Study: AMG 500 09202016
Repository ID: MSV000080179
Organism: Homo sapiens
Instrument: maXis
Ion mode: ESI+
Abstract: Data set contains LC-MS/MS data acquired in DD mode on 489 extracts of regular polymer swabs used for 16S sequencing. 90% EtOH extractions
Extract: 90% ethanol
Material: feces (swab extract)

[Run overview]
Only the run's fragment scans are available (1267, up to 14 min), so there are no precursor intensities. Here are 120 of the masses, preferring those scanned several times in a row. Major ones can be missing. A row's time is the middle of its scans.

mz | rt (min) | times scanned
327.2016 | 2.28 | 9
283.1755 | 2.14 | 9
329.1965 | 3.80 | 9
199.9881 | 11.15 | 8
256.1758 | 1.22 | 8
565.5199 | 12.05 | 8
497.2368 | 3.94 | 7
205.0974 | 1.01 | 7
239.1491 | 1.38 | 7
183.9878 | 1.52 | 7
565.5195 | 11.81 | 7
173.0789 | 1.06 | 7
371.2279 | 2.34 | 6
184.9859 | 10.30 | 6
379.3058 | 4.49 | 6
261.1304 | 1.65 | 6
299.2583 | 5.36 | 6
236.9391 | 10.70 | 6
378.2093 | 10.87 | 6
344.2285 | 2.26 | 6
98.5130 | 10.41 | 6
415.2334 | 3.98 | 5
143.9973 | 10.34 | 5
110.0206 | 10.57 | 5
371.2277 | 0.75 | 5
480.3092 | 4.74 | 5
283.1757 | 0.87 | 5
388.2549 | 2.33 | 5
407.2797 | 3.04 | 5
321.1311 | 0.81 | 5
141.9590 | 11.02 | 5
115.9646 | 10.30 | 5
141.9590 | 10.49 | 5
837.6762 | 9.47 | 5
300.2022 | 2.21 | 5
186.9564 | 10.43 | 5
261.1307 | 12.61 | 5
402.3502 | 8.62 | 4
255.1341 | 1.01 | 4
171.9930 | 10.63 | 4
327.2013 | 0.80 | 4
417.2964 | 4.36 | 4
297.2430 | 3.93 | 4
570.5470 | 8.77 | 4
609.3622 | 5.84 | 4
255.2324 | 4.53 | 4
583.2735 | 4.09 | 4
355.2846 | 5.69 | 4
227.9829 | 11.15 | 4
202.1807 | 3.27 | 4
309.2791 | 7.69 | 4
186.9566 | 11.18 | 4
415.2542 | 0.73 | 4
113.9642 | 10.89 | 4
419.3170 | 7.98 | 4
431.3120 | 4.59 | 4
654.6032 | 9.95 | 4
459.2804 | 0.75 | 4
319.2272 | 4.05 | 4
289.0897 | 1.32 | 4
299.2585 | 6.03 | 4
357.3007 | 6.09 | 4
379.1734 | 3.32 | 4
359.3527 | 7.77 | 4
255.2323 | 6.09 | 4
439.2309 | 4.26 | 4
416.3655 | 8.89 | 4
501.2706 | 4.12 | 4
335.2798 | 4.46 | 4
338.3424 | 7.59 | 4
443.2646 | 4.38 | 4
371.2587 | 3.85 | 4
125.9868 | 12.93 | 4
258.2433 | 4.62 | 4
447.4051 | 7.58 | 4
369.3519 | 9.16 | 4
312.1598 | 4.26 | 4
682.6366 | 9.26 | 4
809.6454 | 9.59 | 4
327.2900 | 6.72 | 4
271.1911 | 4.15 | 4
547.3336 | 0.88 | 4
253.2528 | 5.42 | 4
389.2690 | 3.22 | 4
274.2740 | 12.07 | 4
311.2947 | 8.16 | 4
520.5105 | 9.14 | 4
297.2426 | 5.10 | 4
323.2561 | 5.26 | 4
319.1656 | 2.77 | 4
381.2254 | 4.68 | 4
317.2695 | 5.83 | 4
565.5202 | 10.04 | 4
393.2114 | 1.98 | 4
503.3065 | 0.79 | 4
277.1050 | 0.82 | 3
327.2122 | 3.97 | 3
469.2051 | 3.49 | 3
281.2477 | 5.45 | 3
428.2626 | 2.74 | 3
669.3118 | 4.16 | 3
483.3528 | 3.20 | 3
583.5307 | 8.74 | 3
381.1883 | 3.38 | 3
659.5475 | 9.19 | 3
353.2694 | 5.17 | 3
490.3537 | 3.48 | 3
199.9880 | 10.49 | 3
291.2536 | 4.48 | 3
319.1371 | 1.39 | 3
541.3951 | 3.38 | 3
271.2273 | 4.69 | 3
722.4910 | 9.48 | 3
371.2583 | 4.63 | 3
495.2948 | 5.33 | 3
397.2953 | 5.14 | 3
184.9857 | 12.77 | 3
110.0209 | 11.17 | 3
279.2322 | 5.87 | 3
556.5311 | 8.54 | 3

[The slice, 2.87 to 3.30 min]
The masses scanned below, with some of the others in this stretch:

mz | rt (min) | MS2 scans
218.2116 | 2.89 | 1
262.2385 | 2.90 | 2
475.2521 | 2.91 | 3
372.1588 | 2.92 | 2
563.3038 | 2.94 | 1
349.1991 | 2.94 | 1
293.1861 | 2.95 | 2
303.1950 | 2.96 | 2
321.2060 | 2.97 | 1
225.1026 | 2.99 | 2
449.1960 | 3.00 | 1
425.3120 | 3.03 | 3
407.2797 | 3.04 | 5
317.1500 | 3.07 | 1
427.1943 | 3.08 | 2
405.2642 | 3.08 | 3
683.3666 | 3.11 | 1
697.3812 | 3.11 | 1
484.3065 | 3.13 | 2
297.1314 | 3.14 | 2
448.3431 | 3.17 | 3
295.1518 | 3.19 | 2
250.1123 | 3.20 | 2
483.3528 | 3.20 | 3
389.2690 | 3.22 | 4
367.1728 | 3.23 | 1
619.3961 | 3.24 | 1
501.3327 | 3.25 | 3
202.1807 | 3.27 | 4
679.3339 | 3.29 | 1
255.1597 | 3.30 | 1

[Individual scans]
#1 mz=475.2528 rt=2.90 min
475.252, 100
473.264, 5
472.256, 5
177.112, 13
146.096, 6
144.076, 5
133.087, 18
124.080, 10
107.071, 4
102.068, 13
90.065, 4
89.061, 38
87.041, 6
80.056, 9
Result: Likely formula C21H40O10 ([M+Na]+, ion C21H40NaO10+). This ion alone may not settle the call.
Assigned peaks: m/z 89.061 C4H9O2+; m/z 107.071 C4H11O3+; m/z 133.087 C6H13O3+; m/z 177.112 C8H17O4+; m/z 475.252 C21H40NaO10+ (precursor)

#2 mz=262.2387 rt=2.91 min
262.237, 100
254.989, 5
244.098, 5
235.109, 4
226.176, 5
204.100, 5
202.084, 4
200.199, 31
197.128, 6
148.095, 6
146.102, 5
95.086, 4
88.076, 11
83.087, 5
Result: Best ion formula, uncertain: C14H32NO3+. A better scan would help confirm this.

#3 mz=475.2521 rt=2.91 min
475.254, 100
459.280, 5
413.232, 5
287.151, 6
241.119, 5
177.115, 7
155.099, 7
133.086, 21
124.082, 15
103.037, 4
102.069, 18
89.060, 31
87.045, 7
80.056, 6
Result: Best ion formula, uncertain: C21H40NaO10+. This ion alone may not settle the call.

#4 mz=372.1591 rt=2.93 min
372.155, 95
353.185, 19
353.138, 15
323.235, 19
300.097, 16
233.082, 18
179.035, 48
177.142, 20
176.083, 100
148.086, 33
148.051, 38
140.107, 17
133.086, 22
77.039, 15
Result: Small ions: 133.086 C6H13O3+, 77.039 C6H5+. Ranked ion formulas (unconfirmed): C16H26N3O5S+, score 0.09. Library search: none.

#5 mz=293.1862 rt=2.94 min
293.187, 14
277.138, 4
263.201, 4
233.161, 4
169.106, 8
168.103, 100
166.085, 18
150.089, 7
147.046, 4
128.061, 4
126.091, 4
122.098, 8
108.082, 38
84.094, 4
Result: Likely formula C16H24N2O3 ([M+H]+, ion C16H25N2O3+).
Assigned peaks: m/z 108.082 C7H10N+; m/z 126.091 C7H12NO+; m/z 168.103 C9H14NO2+; m/z 293.187 C16H25N2O3+ (precursor)

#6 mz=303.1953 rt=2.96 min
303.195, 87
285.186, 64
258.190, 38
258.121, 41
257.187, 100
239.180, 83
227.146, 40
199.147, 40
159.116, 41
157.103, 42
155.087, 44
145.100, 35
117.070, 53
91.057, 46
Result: Mass differences fit H2O to 285.186, CH2O2 + H2O to 239.180. Small ions: 155.087 C12H11+, 117.070 C9H9+. No formula scored well. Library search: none.

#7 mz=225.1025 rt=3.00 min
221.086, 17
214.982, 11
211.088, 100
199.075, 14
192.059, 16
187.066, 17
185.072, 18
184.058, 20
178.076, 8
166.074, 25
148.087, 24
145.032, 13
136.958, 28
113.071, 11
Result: Small ions: 148.087 C8H10N3+. No formula scored well. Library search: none.

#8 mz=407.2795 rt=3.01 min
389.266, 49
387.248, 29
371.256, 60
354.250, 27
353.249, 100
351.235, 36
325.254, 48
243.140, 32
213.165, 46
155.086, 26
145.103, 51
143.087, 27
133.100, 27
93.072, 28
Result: Likely formula C24H38O5 ([M+H]+, ion C24H39O5+).

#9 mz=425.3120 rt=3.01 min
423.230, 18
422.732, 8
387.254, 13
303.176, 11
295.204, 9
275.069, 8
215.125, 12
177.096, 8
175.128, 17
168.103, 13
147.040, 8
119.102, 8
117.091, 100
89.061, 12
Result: Tentatively PPG (7), CC(O)COC(C)COC(C)COC(C)COC(C)COC(C)COC(C)CO (C21H44O8, [M+H]+).
Candidates for C21H44O8 [M+H]+, with the chance of each: PPG (7), CC(O)COC(C)COC(C)COC(C)COC(C)COC(C)COC(C)CO: 51%; none of these: 49%
Assigned peaks: m/z 117.091 C6H13O2+

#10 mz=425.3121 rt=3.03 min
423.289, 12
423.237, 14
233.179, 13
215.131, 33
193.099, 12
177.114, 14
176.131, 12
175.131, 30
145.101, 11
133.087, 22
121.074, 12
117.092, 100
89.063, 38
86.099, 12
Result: Tentatively PPG (7), CC(O)COC(C)COC(C)COC(C)COC(C)COC(C)COC(C)CO (C21H44O8, [M+H]+). Much of the strong signal is not assigned to this ion.

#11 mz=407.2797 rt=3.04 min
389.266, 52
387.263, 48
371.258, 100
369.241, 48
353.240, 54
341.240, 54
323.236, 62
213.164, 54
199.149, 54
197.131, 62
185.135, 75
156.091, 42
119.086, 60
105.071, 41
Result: Composition C24H39O5+; not identified further.

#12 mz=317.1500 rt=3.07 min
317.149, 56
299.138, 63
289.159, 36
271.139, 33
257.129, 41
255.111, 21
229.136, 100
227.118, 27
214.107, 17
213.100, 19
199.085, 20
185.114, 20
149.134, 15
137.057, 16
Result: Best ion formula, uncertain: C17H21N2O4+.

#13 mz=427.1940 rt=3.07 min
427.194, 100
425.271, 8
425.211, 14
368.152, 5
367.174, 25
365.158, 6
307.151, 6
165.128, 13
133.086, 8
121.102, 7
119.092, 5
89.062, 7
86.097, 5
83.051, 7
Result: Mass differences fit C2H4O2 to 367.174. Small ions: 165.128 C11H17O+, 121.102 C9H13+, 86.097 C5H12N+. No formula scored well. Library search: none.

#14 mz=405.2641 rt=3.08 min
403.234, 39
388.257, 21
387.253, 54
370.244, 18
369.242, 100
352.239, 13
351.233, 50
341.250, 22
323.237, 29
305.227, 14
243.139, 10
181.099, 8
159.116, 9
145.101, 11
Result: Likely formula C24H36O5 ([M+H]+, ion C24H37O5+). Likely class: Steroids and steroid derivatives.
Candidates for C24H36O5 [M+H]+, with the chance of each: 7beta-hydroxy-3,12-dioxo-5beta-cholan-24-oate, CC(CCC(=O)O)C1CCC2C3C(O)CC4CC(=O)CCC4(C)C3CC(=O)C12C: 19%; 3alpha-Hydroxy-1,7-dioxo-5beta-cholan-24-oic Acid, CC(CCC(=O)O)C1CCC2C3C(=O)CC4CC(O)CC(=O)C4(C)C3CCC12C: 5%; 6,7-diketolithocholic acid, CC(CCC(=O)O)C1CCC2C3C(=O)C(=O)C4CC(O)CCC4(C)C3CCC12C: 5%; 2beta,3beta-Dihydroxy-6-oxo-5alpha-chol-7-en-24-oic acid, CC(CCC(=O)O)C1CCC2C3=CC(=O)C4CC(O)C(O)CC4(C)C3CCC21C: 3%; none of these: 68%
Assigned peaks: m/z 145.101 C11H13+; m/z 159.116 C12H15+; m/z 243.139 C16H19O2+; m/z 305.227 C23H29+; m/z 323.237 C23H31O+; m/z 351.233 C24H31O2+; m/z 369.242 C24H33O3+; m/z 387.253 C24H35O4+

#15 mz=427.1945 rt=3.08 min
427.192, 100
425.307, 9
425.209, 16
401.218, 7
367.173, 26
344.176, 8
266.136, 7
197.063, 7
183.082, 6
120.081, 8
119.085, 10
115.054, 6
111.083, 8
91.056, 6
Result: Mass differences fit C2H4O2 to 367.173. Small ions: 120.081 C8H10N+, 115.054 C9H7+. No formula scored well. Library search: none.

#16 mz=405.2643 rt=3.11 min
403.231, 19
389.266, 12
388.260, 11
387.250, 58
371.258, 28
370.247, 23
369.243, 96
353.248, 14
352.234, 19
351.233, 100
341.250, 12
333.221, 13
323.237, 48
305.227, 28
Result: Likely formula C24H36O5 ([M+H]+, ion C24H37O5+). Likely class: Steroids and steroid derivatives.
Candidates for C24H36O5 [M+H]+, with the chance of each: 7beta-hydroxy-3,12-dioxo-5beta-cholan-24-oate, CC(CCC(=O)O)C1CCC2C3C(O)CC4CC(=O)CCC4(C)C3CC(=O)C12C: 19%; 3alpha-Hydroxy-1,7-dioxo-5beta-cholan-24-oic Acid, CC(CCC(=O)O)C1CCC2C3C(=O)CC4CC(O)CC(=O)C4(C)C3CCC12C: 5%; 6,7-diketolithocholic acid, CC(CCC(=O)O)C1CCC2C3C(=O)C(=O)C4CC(O)CCC4(C)C3CCC12C: 5%; 2beta,3beta-Dihydroxy-6-oxo-5alpha-chol-7-en-24-oic acid, CC(CCC(=O)O)C1CCC2C3=CC(=O)C4CC(O)C(O)CC4(C)C3CCC21C: 3%; none of these: 68%
Assigned peaks: m/z 305.227 C23H29+; m/z 323.237 C23H31O+; m/z 333.221 C24H29O+; m/z 341.250 C23H33O2+; m/z 351.233 C24H31O2+; m/z 369.243 C24H33O3+

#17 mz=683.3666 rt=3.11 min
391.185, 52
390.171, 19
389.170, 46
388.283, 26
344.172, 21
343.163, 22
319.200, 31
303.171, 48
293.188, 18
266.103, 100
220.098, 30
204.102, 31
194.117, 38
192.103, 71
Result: No formula scored well. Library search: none.

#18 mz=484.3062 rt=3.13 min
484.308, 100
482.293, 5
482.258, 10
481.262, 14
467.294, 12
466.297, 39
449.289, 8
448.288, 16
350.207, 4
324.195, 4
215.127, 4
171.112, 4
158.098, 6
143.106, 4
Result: Best ion formula, uncertain: C29H42NO5+.
Assigned peaks: m/z 143.106 C8H15O2+; m/z 215.127 C11H19O4+; m/z 324.195 C18H28O5+•; m/z 448.288 C29H38NO3+; m/z 466.297 C29H40NO4+; m/z 484.308 C29H42NO5+ (precursor)

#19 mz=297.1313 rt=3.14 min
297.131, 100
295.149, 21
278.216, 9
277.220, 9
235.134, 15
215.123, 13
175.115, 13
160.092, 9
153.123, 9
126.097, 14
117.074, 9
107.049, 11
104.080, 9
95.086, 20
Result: Composition C13H22NaO6+; not identified further. A better scan would help confirm this.

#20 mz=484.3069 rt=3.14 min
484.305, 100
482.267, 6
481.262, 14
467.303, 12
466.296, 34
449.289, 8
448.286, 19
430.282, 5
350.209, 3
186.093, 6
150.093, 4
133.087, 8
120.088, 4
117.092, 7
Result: Best ion formula, uncertain: C29H42NO5+.
Assigned peaks: m/z 117.092 C6H13O2+; m/z 186.093 C12H12NO+; m/z 448.286 C29H38NO3+; m/z 466.296 C29H40NO4+; m/z 467.303 C29H41NO4+•; m/z 484.305 C29H42NO5+ (precursor)

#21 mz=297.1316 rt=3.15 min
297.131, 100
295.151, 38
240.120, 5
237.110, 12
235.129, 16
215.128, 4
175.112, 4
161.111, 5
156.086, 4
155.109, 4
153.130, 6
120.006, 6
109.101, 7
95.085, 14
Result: Composition C13H22NaO6+; not identified further. A better scan would help confirm this.

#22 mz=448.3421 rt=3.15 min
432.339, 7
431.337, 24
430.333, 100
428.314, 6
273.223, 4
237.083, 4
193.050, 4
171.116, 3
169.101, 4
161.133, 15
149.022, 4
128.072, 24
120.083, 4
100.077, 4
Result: Composition C27H46NO4+; not identified further. A better scan would help confirm this.
Assigned peaks: m/z 161.133 C12H17+; m/z 193.050 C10H9O4+; m/z 430.333 C27H44NO3+

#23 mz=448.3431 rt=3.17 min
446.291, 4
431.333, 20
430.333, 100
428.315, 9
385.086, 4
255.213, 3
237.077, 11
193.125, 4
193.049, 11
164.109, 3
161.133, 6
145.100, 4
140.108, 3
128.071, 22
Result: Composition C27H46NO4+; not identified further. A better scan would help confirm this.
Assigned peaks: m/z 128.071 C6H10NO2+; m/z 161.133 C12H17+; m/z 193.049 C10H9O4+; m/z 430.333 C27H44NO3+

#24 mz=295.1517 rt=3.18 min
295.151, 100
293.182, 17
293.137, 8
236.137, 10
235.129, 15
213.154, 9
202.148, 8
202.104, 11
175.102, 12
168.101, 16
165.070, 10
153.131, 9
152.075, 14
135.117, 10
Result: Best ion formula, uncertain: C14H24NaO5+. A better scan would help confirm this.

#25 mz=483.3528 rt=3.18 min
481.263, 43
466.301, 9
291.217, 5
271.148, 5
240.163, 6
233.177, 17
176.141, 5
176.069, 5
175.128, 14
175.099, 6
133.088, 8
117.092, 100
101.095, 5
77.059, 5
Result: Likely PPG (8), CC(O)COC(C)COC(C)COC(C)COC(C)COC(C)COC(C)COC(C)CO (C24H50O9, [M+H]+).
Candidates for C24H50O9 [M+H]+, with the chance of each: PPG (8), CC(O)COC(C)COC(C)COC(C)COC(C)COC(C)COC(C)COC(C)CO: 82%; CC(O)COC(C)COC(C)COC(C)COCC(C)OCC(C)OCC(C)OCC(C)O: 5%; none of these: 13%
Assigned peaks: m/z 117.092 C6H13O2+; m/z 291.217 C15H31O5+

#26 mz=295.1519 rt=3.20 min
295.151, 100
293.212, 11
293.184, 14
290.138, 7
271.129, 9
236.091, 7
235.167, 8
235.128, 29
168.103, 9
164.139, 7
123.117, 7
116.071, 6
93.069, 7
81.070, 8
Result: Small ions: 123.117 C9H15+, 116.071 C5H10NO2+, 81.070 C6H9+. No formula scored well. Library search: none.

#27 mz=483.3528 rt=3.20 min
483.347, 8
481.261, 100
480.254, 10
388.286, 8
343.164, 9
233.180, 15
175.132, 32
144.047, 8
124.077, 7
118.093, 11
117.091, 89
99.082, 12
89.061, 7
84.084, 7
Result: Best ion formula, uncertain: C24H51O9+.

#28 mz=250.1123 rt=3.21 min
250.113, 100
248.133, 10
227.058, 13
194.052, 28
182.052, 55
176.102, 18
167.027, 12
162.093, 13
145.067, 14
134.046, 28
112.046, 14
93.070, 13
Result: Composition C11H16N5S+; not identified further. A better scan would help confirm this.

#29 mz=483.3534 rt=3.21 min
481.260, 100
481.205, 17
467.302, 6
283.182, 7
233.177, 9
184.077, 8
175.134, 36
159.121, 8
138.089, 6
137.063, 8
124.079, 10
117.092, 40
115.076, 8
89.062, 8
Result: Best ion formula, uncertain: C24H51O9+.

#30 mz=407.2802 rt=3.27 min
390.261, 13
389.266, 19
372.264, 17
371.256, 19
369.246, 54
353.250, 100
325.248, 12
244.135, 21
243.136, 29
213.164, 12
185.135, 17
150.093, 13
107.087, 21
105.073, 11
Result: Likely formula C24H38O5 ([M+H]+, ion C24H39O5+).

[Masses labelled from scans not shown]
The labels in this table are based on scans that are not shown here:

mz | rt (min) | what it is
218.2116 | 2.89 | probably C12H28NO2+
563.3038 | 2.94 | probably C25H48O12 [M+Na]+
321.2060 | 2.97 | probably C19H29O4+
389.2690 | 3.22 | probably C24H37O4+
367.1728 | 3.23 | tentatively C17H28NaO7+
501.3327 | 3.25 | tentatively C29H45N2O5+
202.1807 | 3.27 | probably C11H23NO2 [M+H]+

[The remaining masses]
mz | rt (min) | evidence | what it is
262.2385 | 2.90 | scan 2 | tentatively C14H32NO3+
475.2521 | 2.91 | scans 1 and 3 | probably C21H40O10 [M+Na]+
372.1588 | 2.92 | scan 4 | not assigned
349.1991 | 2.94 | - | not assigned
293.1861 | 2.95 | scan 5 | probably C16H24N2O3 [M+H]+
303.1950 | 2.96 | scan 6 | not assigned
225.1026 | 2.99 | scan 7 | not assigned
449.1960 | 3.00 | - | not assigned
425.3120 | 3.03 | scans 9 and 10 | tentatively PPG (7), C21H44O8 [M+H]+, usually a lab contaminant
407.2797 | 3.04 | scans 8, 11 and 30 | probably C24H38O5 [M+H]+
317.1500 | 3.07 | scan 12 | tentatively C17H21N2O4+
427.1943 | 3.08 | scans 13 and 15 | not assigned
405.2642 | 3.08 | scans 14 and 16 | probably C24H36O5 [M+H]+
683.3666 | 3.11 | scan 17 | not assigned
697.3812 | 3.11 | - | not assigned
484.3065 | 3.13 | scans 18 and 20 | tentatively C29H42NO5+
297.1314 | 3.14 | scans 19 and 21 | probably C13H22NaO6+
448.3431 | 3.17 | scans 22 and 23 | probably C27H46NO4+
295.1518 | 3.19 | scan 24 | tentatively C14H24NaO5+
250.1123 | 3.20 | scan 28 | probably C11H16N5S+
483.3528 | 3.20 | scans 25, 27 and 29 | likely PPG (8), C24H50O9 [M+H]+, usually a lab contaminant
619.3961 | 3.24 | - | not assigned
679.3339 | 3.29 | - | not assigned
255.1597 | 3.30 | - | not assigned